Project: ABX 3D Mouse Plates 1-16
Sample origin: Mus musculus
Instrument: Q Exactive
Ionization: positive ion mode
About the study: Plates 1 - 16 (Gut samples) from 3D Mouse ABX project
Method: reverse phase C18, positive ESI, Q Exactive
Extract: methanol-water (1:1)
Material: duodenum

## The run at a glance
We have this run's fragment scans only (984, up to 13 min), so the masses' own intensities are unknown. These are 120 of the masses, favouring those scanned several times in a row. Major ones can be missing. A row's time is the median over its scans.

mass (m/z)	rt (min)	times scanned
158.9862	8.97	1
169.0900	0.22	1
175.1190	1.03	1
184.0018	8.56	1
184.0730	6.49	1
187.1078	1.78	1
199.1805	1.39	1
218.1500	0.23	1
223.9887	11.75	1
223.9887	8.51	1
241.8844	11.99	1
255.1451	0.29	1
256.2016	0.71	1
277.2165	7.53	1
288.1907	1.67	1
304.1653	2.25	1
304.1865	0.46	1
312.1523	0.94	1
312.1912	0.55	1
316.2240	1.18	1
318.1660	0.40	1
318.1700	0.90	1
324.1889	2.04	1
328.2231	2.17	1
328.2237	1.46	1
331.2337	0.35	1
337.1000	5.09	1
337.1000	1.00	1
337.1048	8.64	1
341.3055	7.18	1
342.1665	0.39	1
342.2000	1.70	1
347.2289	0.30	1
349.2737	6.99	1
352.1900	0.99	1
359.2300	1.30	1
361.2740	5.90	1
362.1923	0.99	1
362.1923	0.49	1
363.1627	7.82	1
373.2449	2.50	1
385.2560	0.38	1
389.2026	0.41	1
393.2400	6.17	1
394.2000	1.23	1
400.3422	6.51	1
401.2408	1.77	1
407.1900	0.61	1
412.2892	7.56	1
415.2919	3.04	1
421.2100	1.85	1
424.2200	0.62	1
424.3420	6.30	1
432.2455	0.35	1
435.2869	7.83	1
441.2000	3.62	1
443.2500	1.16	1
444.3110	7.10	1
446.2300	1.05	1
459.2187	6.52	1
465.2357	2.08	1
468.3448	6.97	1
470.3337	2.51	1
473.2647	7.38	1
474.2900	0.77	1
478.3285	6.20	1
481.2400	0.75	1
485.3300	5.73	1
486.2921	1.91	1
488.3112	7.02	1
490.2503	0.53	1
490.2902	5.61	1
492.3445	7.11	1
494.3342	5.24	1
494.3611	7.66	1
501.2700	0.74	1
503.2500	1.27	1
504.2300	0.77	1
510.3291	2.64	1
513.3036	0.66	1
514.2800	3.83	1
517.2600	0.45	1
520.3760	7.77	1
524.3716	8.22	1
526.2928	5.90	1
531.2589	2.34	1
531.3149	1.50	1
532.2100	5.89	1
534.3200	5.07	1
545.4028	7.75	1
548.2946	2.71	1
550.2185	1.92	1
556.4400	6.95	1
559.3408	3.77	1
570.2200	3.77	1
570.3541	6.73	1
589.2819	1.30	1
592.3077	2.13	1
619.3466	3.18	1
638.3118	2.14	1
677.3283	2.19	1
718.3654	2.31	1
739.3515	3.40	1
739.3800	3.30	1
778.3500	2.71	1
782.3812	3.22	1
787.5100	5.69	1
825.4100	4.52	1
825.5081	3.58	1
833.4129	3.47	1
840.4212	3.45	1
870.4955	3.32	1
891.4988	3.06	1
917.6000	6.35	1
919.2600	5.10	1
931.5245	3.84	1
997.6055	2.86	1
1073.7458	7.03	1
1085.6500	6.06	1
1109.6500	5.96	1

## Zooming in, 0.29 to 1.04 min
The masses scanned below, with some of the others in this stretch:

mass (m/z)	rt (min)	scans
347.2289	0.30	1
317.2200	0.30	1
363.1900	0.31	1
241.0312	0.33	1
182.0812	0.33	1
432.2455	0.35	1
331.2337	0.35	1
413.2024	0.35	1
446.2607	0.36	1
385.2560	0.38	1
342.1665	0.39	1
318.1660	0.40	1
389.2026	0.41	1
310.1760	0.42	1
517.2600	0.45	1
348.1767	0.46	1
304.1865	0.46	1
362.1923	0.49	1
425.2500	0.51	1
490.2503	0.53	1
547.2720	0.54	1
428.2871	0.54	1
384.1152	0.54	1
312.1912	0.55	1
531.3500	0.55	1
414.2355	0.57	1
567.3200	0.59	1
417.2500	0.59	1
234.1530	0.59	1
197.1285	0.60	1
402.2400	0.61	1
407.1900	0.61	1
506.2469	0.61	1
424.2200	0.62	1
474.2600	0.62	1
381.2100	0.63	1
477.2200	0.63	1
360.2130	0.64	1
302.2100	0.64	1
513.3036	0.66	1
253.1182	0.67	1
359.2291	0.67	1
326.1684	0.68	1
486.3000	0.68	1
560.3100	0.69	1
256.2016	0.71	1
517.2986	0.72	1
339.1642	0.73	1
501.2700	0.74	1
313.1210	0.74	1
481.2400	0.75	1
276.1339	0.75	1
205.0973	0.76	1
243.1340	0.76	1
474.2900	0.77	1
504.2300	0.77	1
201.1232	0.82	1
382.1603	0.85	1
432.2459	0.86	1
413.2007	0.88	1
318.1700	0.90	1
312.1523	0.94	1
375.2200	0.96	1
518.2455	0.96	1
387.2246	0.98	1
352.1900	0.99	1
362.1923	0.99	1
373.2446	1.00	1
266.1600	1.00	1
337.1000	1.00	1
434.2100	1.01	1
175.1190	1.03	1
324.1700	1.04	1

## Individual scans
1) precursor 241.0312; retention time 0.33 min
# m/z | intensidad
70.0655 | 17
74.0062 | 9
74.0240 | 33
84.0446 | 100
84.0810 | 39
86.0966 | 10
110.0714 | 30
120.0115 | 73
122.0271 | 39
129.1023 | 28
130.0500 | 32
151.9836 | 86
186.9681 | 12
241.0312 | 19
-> Likely Cystine, NC(CSSCC(N)C(=O)O)C(=O)O (C6H12N2O4S2, [M+H]+). (p = 0.74). Likely class: Carboxylic acids and derivatives.
Peaks: 241.0312 C6H13N2O4S2+ (precursor); 151.9836 C3H6NO2S2+ (loss of C3H7NO2); 130.0500 C5H8NO3+; 122.0271 C3H8NO2S+; 120.0115 C3H6NO2S+; 86.0966 C5H12N+; 84.0810 C5H10N+; 84.0446 C4H6NO+; 74.0240 C2H4NO2+; 74.0062 C2H4NS+; 70.0655 C4H8N+
Possible structures for C6H12N2O4S2 [M+H]+ (probability): Cystine, NC(CSSCC(N)C(=O)O)C(=O)O (0.74); NC(CSSCC(N)C(=O)O)OC=O (0.04); not listed (0.22)

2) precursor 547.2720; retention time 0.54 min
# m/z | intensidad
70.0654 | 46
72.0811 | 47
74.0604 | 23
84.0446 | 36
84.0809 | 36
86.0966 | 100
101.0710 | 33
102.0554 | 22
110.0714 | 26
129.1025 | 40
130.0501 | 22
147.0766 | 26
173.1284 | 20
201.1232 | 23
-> C22H39N6O10+; most likely C22H38N6O10 as [M+H]+. No structure assigned. This scan alone may not settle the call. (p = 0.89).
Peaks: 201.1232 C9H17N2O3+; 173.1284 C8H17N2O2+; 147.0766 C5H11N2O3+; 130.0501 C5H8NO3+; 110.0714 C5H8N3+; 102.0554 C4H8NO2+; 101.0710 C4H9N2O+; 86.0966 C5H12N+; 84.0809 C5H10N+; 84.0446 C4H6NO+; 74.0604 C3H8NO+; 72.0811 C4H10N+; 70.0654 C4H8N+

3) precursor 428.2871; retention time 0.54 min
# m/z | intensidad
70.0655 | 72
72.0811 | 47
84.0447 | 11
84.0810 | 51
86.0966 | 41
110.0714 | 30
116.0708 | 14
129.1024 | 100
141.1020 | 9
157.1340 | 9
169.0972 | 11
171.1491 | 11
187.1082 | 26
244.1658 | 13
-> C20H38N5O5+; most likely C20H37N5O5 as [M+H]+. No structure assigned. This scan alone may not settle the call. (p = 0.88).
Peaks: 244.1658 C11H22N3O3+; 187.1082 C8H15N2O3+; 171.1491 C9H19N2O+; 169.0972 C8H13N2O2+; 157.1340 C8H17N2O+; 141.1020 C7H13N2O+; 116.0708 C5H10NO2+; 110.0714 C5H8N3+; 86.0966 C5H12N+; 84.0810 C5H10N+; 84.0447 C4H6NO+; 72.0811 C4H10N+; 70.0655 C4H8N+

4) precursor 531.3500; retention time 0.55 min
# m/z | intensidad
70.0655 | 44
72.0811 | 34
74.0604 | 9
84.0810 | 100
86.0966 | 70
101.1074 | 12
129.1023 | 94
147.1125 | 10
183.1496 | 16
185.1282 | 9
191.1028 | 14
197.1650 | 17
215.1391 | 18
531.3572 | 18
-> C24H47N6O7+; most likely C24H46N6O7 as [M+H]+. No structure assigned. (p = 0.80). Likely class: Carboxylic acids and derivatives.
Peaks: 215.1391 C10H19N2O3+; 197.1650 C11H21N2O+; 191.1028 C7H15N2O4+; 185.1282 C9H17N2O2+; 183.1496 C10H19N2O+; 147.1125 C6H15N2O2+; 101.1074 C5H13N2+; 86.0966 C5H12N+; 84.0810 C5H10N+; 74.0604 C3H8NO+; 72.0811 C4H10N+; 70.0655 C4H8N+

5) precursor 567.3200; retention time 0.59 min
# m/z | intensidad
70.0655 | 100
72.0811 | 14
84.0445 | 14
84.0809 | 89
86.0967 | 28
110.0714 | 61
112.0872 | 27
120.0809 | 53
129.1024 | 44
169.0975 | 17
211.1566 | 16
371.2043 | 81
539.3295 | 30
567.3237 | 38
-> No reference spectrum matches. No formula scored well. Low-mass fragments fit 169.0975 C8H13N2O2+, 120.0809 C8H10N+, 112.0872 C5H10N3+, 110.0714 C5H8N3+, 86.0967 C5H12N+, 84.0809 C5H10N+, 84.0445 C4H6NO+, 72.0811 C4H10N+, 70.0655 C4H8N+. Possible markers: 120.0809 (phenylalanine immonium), 110.0714 (histidine immonium), 86.0967 (leucine or isoleucine immonium).

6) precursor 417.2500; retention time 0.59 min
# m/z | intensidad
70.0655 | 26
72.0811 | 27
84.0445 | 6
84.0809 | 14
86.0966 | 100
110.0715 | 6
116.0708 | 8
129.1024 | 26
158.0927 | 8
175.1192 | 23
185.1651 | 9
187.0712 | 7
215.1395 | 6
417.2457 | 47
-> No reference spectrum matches. Tentative formulas, best first: C22H33N4O4+, score 0.26. Low-mass fragments fit 158.0927 C6H12N3O2+, 116.0708 C5H10NO2+, 110.0715 C5H8N3+, 86.0966 C5H12N+, 84.0809 C5H10N+, 84.0445 C4H6NO+, 72.0811 C4H10N+, 70.0655 C4H8N+. Possible markers: 86.0966 (leucine or isoleucine immonium), 70.0655 (proline immonium).

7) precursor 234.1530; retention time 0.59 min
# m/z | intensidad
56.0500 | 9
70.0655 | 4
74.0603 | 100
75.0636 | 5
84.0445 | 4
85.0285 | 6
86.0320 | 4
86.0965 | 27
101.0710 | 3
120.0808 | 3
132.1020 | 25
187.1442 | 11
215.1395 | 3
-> C10H21N2O4+; most likely C10H20N2O4 as [M+H]+. No structure assigned. (p = 0.93) Likely class: Carboxylic acids and derivatives. The selected precursor is its M+1 isotope peak.

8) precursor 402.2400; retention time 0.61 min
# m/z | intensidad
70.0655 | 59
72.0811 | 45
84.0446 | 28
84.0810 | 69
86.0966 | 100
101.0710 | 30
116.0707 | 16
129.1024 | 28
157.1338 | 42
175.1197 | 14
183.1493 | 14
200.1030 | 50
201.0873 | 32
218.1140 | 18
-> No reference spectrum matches. No formula scored well. Low-mass fragments fit 157.1338 C8H17N2O+, 116.0707 C5H10NO2+, 101.0710 C4H9N2O+, 86.0966 C5H12N+, 84.0810 C5H10N+, 84.0446 C4H6NO+, 72.0811 C4H10N+, 70.0655 C4H8N+. Possible markers: 86.0966 (leucine or isoleucine immonium), 84.0810 (lysine or pipecolate immonium), 84.0446 (glutamate or glutamine fragment).

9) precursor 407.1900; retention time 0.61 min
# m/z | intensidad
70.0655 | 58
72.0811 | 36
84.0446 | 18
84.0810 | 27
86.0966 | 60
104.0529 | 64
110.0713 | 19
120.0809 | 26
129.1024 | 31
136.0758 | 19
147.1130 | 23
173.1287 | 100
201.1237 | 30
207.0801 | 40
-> Best ion formula, uncertain: C17H28N4NaO6+. Another ion of the same compound would help confirm this. (p = 0.89).
Peaks: 207.0801 C15H11O+; 201.1237 C9H17N2O3+; 173.1287 C8H17N2O2+; 147.1130 C6H15N2O2+; 136.0758 C8H10NO+; 120.0809 C8H10N+; 110.0713 C5H8N3+; 86.0966 C5H12N+; 84.0810 C5H10N+; 84.0446 C4H6NO+; 72.0811 C4H10N+; 70.0655 C4H8N+

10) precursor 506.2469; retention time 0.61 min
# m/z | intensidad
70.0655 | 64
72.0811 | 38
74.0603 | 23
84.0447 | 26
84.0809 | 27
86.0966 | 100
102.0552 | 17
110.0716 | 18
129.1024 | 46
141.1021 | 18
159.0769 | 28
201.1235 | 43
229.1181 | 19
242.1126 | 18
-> Best ion formula, uncertain: C20H36N5O10+. (p = 0.65).
Peaks: 229.1181 C10H17N2O4+; 201.1235 C9H17N2O3+; 159.0769 C6H11N2O3+; 141.1021 C7H13N2O+; 110.0716 C5H8N3+; 102.0552 C4H8NO2+; 86.0966 C5H12N+; 84.0809 C5H10N+; 84.0447 C4H6NO+; 74.0603 C3H8NO+; 72.0811 C4H10N+; 70.0655 C4H8N+

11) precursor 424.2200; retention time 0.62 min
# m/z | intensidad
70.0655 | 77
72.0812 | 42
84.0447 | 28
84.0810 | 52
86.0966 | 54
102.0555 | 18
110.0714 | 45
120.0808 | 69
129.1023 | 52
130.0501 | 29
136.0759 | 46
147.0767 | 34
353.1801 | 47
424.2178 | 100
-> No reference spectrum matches. No formula scored well. Low-mass fragments fit 147.0767 C5H11N2O3+, 136.0759 C8H10NO+, 130.0501 C5H8NO3+, 120.0808 C8H10N+, 110.0714 C5H8N3+, 102.0555 C4H8NO2+, 86.0966 C5H12N+, 84.0810 C5H10N+, 84.0447 C4H6NO+, 72.0812 C4H10N+, 70.0655 C4H8N+. Possible markers: 136.0759 (tyrosine immonium), 120.0808 (phenylalanine immonium), 110.0714 (histidine immonium).

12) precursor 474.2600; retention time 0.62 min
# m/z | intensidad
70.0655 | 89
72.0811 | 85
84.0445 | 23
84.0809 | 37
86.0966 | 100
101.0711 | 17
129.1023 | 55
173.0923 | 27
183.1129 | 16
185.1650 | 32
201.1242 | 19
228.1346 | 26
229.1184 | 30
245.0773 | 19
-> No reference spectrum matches. Tentative formulas, best first: C25H36N3O6+, score 0.42. Low-mass fragments fit 173.0923 C7H13N2O3+, 101.0711 C4H9N2O+, 86.0966 C5H12N+, 84.0809 C5H10N+, 84.0445 C4H6NO+, 72.0811 C4H10N+, 70.0655 C4H8N+. Possible markers: 86.0966 (leucine or isoleucine immonium), 84.0809 (lysine or pipecolate immonium), 84.0445 (glutamate or glutamine fragment).

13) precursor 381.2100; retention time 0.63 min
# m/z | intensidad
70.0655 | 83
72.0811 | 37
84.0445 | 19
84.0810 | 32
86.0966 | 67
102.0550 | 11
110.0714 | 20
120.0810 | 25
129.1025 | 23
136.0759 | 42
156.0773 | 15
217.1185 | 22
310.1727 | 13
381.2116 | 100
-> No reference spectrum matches. No formula scored well. Low-mass fragments fit 136.0759 C8H10NO+, 120.0810 C8H10N+, 110.0714 C5H8N3+, 102.0550 C4H8NO2+, 86.0966 C5H12N+, 84.0810 C5H10N+, 84.0445 C4H6NO+, 72.0811 C4H10N+, 70.0655 C4H8N+. Possible markers: 136.0759 (tyrosine immonium), 120.0810 (phenylalanine immonium), 110.0714 (histidine immonium).

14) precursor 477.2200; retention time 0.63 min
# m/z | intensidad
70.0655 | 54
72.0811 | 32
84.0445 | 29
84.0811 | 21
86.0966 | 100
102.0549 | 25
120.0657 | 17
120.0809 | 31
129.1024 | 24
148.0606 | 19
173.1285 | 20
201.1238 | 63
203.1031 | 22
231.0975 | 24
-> Best ion formula, uncertain: C23H30N6NaO4+. Another ion of the same compound would help confirm this. (p = 0.62).
Peaks: 231.0975 C8H12N6NaO+; 203.1031 C8H15N2O4+; 201.1238 C9H17N2O3+; 173.1285 C8H17N2O2+; 148.0606 C5H10NO4+; 120.0809 C8H10N+; 120.0657 C4H10NO3+; 102.0549 C4H8NO2+; 86.0966 C5H12N+; 84.0811 C5H10N+; 84.0445 C4H6NO+; 72.0811 C4H10N+; 70.0655 C4H8N+

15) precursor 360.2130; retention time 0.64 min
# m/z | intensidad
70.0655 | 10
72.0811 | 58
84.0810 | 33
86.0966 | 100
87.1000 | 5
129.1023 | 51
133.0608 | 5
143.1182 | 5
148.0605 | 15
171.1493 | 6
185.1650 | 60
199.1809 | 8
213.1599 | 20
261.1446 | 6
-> C16H30N3O6+; most likely C16H29N3O6 as [M+H]+. No structure assigned. (p = 0.99). Likely class: Polypeptides.
Peaks: 261.1446 C11H21N2O5+ (loss of C5H9NO); 213.1599 C11H21N2O2+; 199.1809 C11H23N2O+; 185.1650 C10H21N2O+; 171.1493 C9H19N2O+; 148.0605 C5H10NO4+; 143.1182 C7H15N2O+; 133.0608 C4H9N2O3+; 86.0966 C5H12N+; 84.0810 C5H10N+; 72.0811 C4H10N+; 70.0655 C4H8N+
Possible structures for C16H29N3O6 [M+H]+ (probability): Val-Ile-Glu, CCC(C)C(NC(=O)C(N)C(C)C)C(=O)NC(CCC(=O)O)C(=O)O (0.06); Leu-Val-Glu, CC(C)CC(N)C(=O)NC(C(=O)NC(CCC(=O)O)C(=O)O)C(C)C (0.04); Ile-Val-Glu, CCC(C)C(N)C(=O)NC(C(=O)NC(CCC(=O)O)C(=O)O)C(C)C (0.04); not listed (0.86)

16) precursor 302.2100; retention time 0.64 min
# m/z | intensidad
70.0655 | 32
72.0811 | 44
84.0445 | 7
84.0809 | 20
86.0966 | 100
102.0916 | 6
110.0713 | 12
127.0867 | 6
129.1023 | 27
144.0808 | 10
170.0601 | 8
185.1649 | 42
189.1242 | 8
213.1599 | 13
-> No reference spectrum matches. No formula scored well. Low-mass fragments fit 144.0808 C10H10N+, 110.0713 C5H8N3+, 102.0916 C5H12NO+, 86.0966 C5H12N+, 84.0809 C5H10N+, 84.0445 C4H6NO+, 72.0811 C4H10N+, 70.0655 C4H8N+. Possible markers: 86.0966 (leucine or isoleucine immonium), 84.0809 (lysine or pipecolate immonium), 70.0655 (proline immonium).

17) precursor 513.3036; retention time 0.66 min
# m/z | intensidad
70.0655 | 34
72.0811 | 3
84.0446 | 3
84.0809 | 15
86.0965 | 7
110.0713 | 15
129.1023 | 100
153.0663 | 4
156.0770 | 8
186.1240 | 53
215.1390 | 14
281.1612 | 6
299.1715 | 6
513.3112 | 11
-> Best ion formula, uncertain: C23H41N6O7+. Another ion of the same compound would help confirm this. (p = 0.54).
Peaks: 299.1715 C13H23N4O4+; 281.1612 C13H21N4O3+; 215.1390 C10H19N2O3+; 186.1240 C8H16N3O2+; 156.0770 C6H10N3O2+; 110.0713 C5H8N3+; 86.0965 C5H12N+; 84.0809 C5H10N+; 70.0655 C4H8N+

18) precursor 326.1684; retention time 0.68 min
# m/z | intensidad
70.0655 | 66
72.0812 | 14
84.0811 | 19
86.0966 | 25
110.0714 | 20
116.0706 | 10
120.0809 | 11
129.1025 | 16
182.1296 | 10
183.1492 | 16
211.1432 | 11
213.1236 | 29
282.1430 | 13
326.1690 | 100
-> C13H25N3NaO5+; most likely C13H25N3O5 as [M+Na]+. No structure assigned. (p = 0.71).
Peaks: 326.1690 C13H25N3NaO5+ (precursor); 282.1430 C11H21N3NaO4+ (loss of C2H4O); 213.1236 C10H17N2O3+; 183.1492 C10H19N2O+; 182.1296 C9H16N3O+; 120.0809 C8H10N+; 116.0706 C5H10NO2+; 110.0714 C5H8N3+; 86.0966 C5H12N+; 84.0811 C5H10N+; 72.0812 C4H10N+; 70.0655 C4H8N+

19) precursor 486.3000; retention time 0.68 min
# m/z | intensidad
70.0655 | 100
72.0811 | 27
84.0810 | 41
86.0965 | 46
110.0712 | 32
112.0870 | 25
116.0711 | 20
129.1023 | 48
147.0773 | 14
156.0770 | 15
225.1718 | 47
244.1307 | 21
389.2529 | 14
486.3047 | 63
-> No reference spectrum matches. Tentative formulas, best first: C24H44N3O5S+, score 0.08. Low-mass fragments fit 156.0770 C6H10N3O2+, 116.0711 C5H10NO2+, 112.0870 C5H10N3+, 110.0712 C5H8N3+, 86.0965 C5H12N+, 84.0810 C5H10N+, 72.0811 C4H10N+, 70.0655 C4H8N+. Possible markers: 110.0712 (histidine immonium), 86.0965 (leucine or isoleucine immonium), 84.0810 (lysine or pipecolate immonium).

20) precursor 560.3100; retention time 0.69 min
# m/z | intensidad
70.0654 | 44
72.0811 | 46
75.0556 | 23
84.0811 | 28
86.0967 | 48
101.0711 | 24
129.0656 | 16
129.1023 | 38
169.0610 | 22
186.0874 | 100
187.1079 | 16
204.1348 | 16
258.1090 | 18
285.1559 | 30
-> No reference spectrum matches. No formula scored well. Low-mass fragments fit 169.0610 C7H9N2O3+, 129.0656 C5H9N2O2+, 101.0711 C4H9N2O+, 86.0967 C5H12N+, 84.0811 C5H10N+, 75.0556 C2H7N2O+, 72.0811 C4H10N+, 70.0654 C4H8N+. Possible markers: 86.0967 (leucine or isoleucine immonium), 84.0811 (lysine or pipecolate immonium), 70.0654 (proline immonium).

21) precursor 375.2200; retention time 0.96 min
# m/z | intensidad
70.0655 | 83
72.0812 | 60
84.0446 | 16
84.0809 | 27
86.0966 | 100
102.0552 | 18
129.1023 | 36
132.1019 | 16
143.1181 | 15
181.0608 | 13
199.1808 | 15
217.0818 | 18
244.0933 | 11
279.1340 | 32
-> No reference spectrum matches. No formula scored well. Low-mass fragments fit 143.1181 C7H15N2O+, 132.1019 C6H14NO2+, 102.0552 C4H8NO2+, 86.0966 C5H12N+, 84.0809 C5H10N+, 84.0446 C4H6NO+, 72.0812 C4H10N+, 70.0655 C4H8N+. Possible markers: 86.0966 (leucine or isoleucine immonium), 84.0809 (lysine or pipecolate immonium), 84.0446 (glutamate or glutamine fragment).

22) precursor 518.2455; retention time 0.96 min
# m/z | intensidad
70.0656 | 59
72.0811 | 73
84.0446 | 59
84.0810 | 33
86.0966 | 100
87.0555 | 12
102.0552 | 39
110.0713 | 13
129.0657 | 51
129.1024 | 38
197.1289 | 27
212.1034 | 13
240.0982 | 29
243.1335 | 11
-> C21H36N5O10+; most likely C21H35N5O10 as [M+H]+. No structure assigned. (p = 0.72).
Peaks: 243.1335 C11H19N2O4+; 240.0982 C10H14N3O4+; 212.1034 C9H14N3O3+; 197.1289 C10H17N2O2+; 129.0657 C5H9N2O2+; 110.0713 C5H8N3+; 102.0552 C4H8NO2+; 87.0555 C3H7N2O+; 86.0966 C5H12N+; 84.0810 C5H10N+; 84.0446 C4H6NO+; 72.0811 C4H10N+; 70.0656 C4H8N+

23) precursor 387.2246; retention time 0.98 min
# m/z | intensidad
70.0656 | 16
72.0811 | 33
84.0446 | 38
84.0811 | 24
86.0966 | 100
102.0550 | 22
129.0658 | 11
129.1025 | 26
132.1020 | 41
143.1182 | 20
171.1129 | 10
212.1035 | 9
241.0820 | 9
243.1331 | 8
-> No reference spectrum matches. Tentative formulas, best first: C17H31N4O6+, score 0.10. Low-mass fragments fit 143.1182 C7H15N2O+, 132.1020 C6H14NO2+, 129.0658 C5H9N2O2+, 102.0550 C4H8NO2+, 86.0966 C5H12N+, 84.0811 C5H10N+, 84.0446 C4H6NO+, 72.0811 C4H10N+, 70.0656 C4H8N+. Possible markers: 86.0966 (leucine or isoleucine immonium), 84.0811 (lysine or pipecolate immonium), 84.0446 (glutamate or glutamine fragment).

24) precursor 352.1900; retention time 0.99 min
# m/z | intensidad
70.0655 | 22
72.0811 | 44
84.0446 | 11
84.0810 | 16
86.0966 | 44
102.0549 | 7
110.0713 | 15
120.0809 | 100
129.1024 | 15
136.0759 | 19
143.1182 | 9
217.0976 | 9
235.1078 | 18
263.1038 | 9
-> Best ion formula, uncertain: C14H30N3O5S+. Another ion of the same compound would help confirm this. (p = 0.83).
Peaks: 143.1182 C7H15N2O+; 136.0759 C8H10NO+; 120.0809 C8H10N+; 110.0713 C5H8N3+; 102.0549 C4H8NO2+; 86.0966 C5H12N+; 84.0810 C5H10N+; 84.0446 C4H6NO+; 72.0811 C4H10N+; 70.0655 C4H8N+

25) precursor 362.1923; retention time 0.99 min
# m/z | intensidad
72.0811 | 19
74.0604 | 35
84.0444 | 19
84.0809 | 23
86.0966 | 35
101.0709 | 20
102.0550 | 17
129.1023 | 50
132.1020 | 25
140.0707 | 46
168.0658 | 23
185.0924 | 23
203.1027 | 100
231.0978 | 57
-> C15H28N3O7+; most likely C15H27N3O7 as [M+H]+. No structure assigned. (p = 0.98). Likely class: Polypeptides.
Peaks: 231.0978 C9H15N2O5+; 203.1027 C8H15N2O4+; 185.0924 C8H13N2O3+; 168.0658 C8H10NO3+; 140.0707 C7H10NO2+; 132.1020 C6H14NO2+; 102.0550 C4H8NO2+; 101.0709 C4H9N2O+; 86.0966 C5H12N+; 84.0809 C5H10N+; 84.0444 C4H6NO+; 74.0604 C3H8NO+; 72.0811 C4H10N+
Possible structures for C15H27N3O7 [M+H]+ (probability): Thr-Glu-Leu, CC(C)CC(NC(=O)C(CCC(=O)O)NC(=O)C(N)C(C)O)C(=O)O (0.25); Thr-Glu-Ile, CCC(C)C(NC(=O)C(CCC(=O)O)NC(=O)C(N)C(C)O)C(=O)O (0.09); not listed (0.66)

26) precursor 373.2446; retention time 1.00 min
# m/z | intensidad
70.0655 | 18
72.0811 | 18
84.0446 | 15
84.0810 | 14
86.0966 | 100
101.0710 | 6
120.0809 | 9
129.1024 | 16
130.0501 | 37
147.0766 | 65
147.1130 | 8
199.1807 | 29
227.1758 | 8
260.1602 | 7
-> [M+H]+ of C17H32N4O5; a weak lead is Ile-Ile-Gln, CCC(C)C(N)C(=O)NC(C(=O)NC(CCC(N)=O)C(=O)O)C(C)CC or something close to it. (p = 0.52). Likely class: Polypeptides.
Peaks: 260.1602 C11H22N3O4+; 227.1758 C12H23N2O2+; 199.1807 C11H23N2O+; 147.1130 C6H15N2O2+; 147.0766 C5H11N2O3+; 130.0501 C5H8NO3+; 120.0809 C8H10N+; 101.0710 C4H9N2O+; 86.0966 C5H12N+; 84.0810 C5H10N+; 84.0446 C4H6NO+; 72.0811 C4H10N+; 70.0655 C4H8N+
Possible structures for C17H32N4O5 [M+H]+ (probability): Ile-Ile-Gln, CCC(C)C(N)C(=O)NC(C(=O)NC(CCC(N)=O)C(=O)O)C(C)CC (0.12); Ile-Leu-Gln, CCC(C)C(N)C(=O)NC(CC(C)C)C(=O)NC(CCC(N)=O)C(=O)O (0.04); Leu-Leu-Gln, CC(C)CC(N)C(=O)NC(CC(C)C)C(=O)NC(CCC(N)=O)C(=O)O (0.03); not listed (0.81)

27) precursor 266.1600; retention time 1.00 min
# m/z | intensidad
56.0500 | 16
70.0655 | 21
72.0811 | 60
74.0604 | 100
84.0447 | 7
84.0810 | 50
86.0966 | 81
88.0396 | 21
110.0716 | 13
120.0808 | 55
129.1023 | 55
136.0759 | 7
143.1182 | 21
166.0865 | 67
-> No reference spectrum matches. Tentative formulas, best first: C11H24NO6+, score 0.51. Precursor loses C6H12O6 to 86.0966. Low-mass fragments fit 88.0396 C3H6NO2+, 86.0966 C5H12N+, 84.0810 C5H10N+, 74.0604 C3H8NO+, 72.0811 C4H10N+, 70.0655 C4H8N+, 56.0500 C3H6N+. Possible markers: 86.0966 (leucine or isoleucine immonium), 84.0810 (lysine or pipecolate immonium), 70.0655 (proline immonium).

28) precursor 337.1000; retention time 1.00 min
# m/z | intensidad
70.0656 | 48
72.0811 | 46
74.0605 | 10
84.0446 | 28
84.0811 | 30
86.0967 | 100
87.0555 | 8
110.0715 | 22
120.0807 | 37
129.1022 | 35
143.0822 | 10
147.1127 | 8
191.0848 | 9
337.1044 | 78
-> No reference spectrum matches. Tentative formulas, best first: C19H17N2O2S+, score 0.36. Low-mass fragments fit 147.1127 C6H15N2O2+, 120.0807 C8H10N+, 110.0715 C5H8N3+, 87.0555 C3H7N2O+, 86.0967 C5H12N+, 84.0811 C5H10N+, 84.0446 C4H6NO+, 74.0605 C3H8NO+, 72.0811 C4H10N+, 70.0656 C4H8N+. Possible markers: 120.0807 (phenylalanine immonium), 110.0715 (histidine immonium), 86.0967 (leucine or isoleucine immonium).

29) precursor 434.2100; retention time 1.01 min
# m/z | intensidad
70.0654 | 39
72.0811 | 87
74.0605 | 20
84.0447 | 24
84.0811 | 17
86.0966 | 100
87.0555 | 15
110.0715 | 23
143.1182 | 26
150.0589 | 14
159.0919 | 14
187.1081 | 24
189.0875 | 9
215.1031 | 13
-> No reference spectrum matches. Tentative formulas, best first: C22H32N3O4S+, score 0.10. Low-mass fragments fit 159.0919 C10H11N2+, 143.1182 C7H15N2O+, 110.0715 C5H8N3+, 87.0555 C3H7N2O+, 86.0966 C5H12N+, 84.0811 C5H10N+, 84.0447 C4H6NO+, 74.0605 C3H8NO+, 72.0811 C4H10N+, 70.0654 C4H8N+. Possible markers: 110.0715 (histidine immonium), 84.0811 (lysine or pipecolate immonium), 84.0447 (glutamate or glutamine fragment).

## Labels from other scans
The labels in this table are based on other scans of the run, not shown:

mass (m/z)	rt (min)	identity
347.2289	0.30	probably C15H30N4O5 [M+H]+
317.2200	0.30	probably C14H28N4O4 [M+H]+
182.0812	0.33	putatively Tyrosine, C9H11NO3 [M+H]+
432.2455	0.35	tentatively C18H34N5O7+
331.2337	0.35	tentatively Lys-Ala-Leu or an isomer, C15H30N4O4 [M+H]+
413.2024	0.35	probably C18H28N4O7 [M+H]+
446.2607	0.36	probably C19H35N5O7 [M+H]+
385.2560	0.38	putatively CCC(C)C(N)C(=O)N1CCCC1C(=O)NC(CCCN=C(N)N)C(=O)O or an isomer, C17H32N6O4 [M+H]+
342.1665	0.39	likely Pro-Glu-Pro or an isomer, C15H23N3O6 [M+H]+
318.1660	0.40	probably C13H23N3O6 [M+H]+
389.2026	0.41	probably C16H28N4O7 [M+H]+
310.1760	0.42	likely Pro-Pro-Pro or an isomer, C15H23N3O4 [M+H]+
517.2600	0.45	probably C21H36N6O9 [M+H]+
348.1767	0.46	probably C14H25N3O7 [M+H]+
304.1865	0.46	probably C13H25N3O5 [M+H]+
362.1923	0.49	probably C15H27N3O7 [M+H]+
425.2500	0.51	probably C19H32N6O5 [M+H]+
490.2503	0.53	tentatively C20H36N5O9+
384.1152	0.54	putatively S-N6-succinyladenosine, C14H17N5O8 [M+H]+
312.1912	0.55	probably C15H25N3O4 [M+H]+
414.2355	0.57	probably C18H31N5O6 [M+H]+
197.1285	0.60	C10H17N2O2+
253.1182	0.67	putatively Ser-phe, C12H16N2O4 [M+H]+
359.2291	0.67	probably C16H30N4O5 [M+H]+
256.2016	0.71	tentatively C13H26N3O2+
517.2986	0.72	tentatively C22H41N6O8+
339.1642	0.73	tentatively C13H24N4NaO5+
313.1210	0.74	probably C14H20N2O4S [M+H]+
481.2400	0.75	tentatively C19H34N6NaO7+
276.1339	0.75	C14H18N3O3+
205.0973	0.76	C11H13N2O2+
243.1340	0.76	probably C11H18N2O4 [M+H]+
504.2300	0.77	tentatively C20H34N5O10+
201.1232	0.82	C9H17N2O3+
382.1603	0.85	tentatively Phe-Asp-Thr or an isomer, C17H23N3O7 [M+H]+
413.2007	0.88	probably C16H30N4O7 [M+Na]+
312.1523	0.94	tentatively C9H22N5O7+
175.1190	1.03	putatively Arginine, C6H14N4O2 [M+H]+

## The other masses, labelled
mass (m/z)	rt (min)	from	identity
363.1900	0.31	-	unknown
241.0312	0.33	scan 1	likely Cystine, C6H12N2O4S2 [M+H]+
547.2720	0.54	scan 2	probably C22H38N6O10 [M+H]+
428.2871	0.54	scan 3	probably C20H37N5O5 [M+H]+
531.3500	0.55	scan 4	probably C24H46N6O7 [M+H]+
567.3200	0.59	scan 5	unknown
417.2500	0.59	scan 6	unknown
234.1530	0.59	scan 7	perhaps an isotope peak of C10H21N2O4+
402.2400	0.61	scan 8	unknown
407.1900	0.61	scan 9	tentatively C17H28N4NaO6+
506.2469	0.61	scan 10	tentatively C20H36N5O10+
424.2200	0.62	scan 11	unknown
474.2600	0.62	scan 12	unknown
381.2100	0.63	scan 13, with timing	probably [M+Na]+ of the molecule that gives 359.2291 (C16H30N4O5)
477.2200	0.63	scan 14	tentatively C23H30N6NaO4+
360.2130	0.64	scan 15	probably C16H29N3O6 [M+H]+
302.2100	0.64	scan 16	unknown
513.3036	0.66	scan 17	tentatively C23H41N6O7+
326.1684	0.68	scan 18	probably C13H25N3O5 [M+Na]+
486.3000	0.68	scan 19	unknown
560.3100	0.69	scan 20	unknown
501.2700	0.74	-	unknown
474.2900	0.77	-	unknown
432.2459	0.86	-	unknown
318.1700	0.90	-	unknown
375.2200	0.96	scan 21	unknown
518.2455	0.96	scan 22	probably C21H35N5O10 [M+H]+
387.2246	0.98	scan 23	unknown
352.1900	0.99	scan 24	tentatively C14H30N3O5S+
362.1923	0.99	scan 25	probably C15H27N3O7 [M+H]+
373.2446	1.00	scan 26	tentatively Ile-Ile-Gln or an isomer, C17H32N4O5 [M+H]+
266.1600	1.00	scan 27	unknown
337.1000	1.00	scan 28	unknown
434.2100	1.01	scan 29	unknown
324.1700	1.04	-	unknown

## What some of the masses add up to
- At 0.67 min, 2 masses probably come from one molecule, C16H30N4O5: 359.2291 [M+H]+ and 381.2100 [M+Na]+.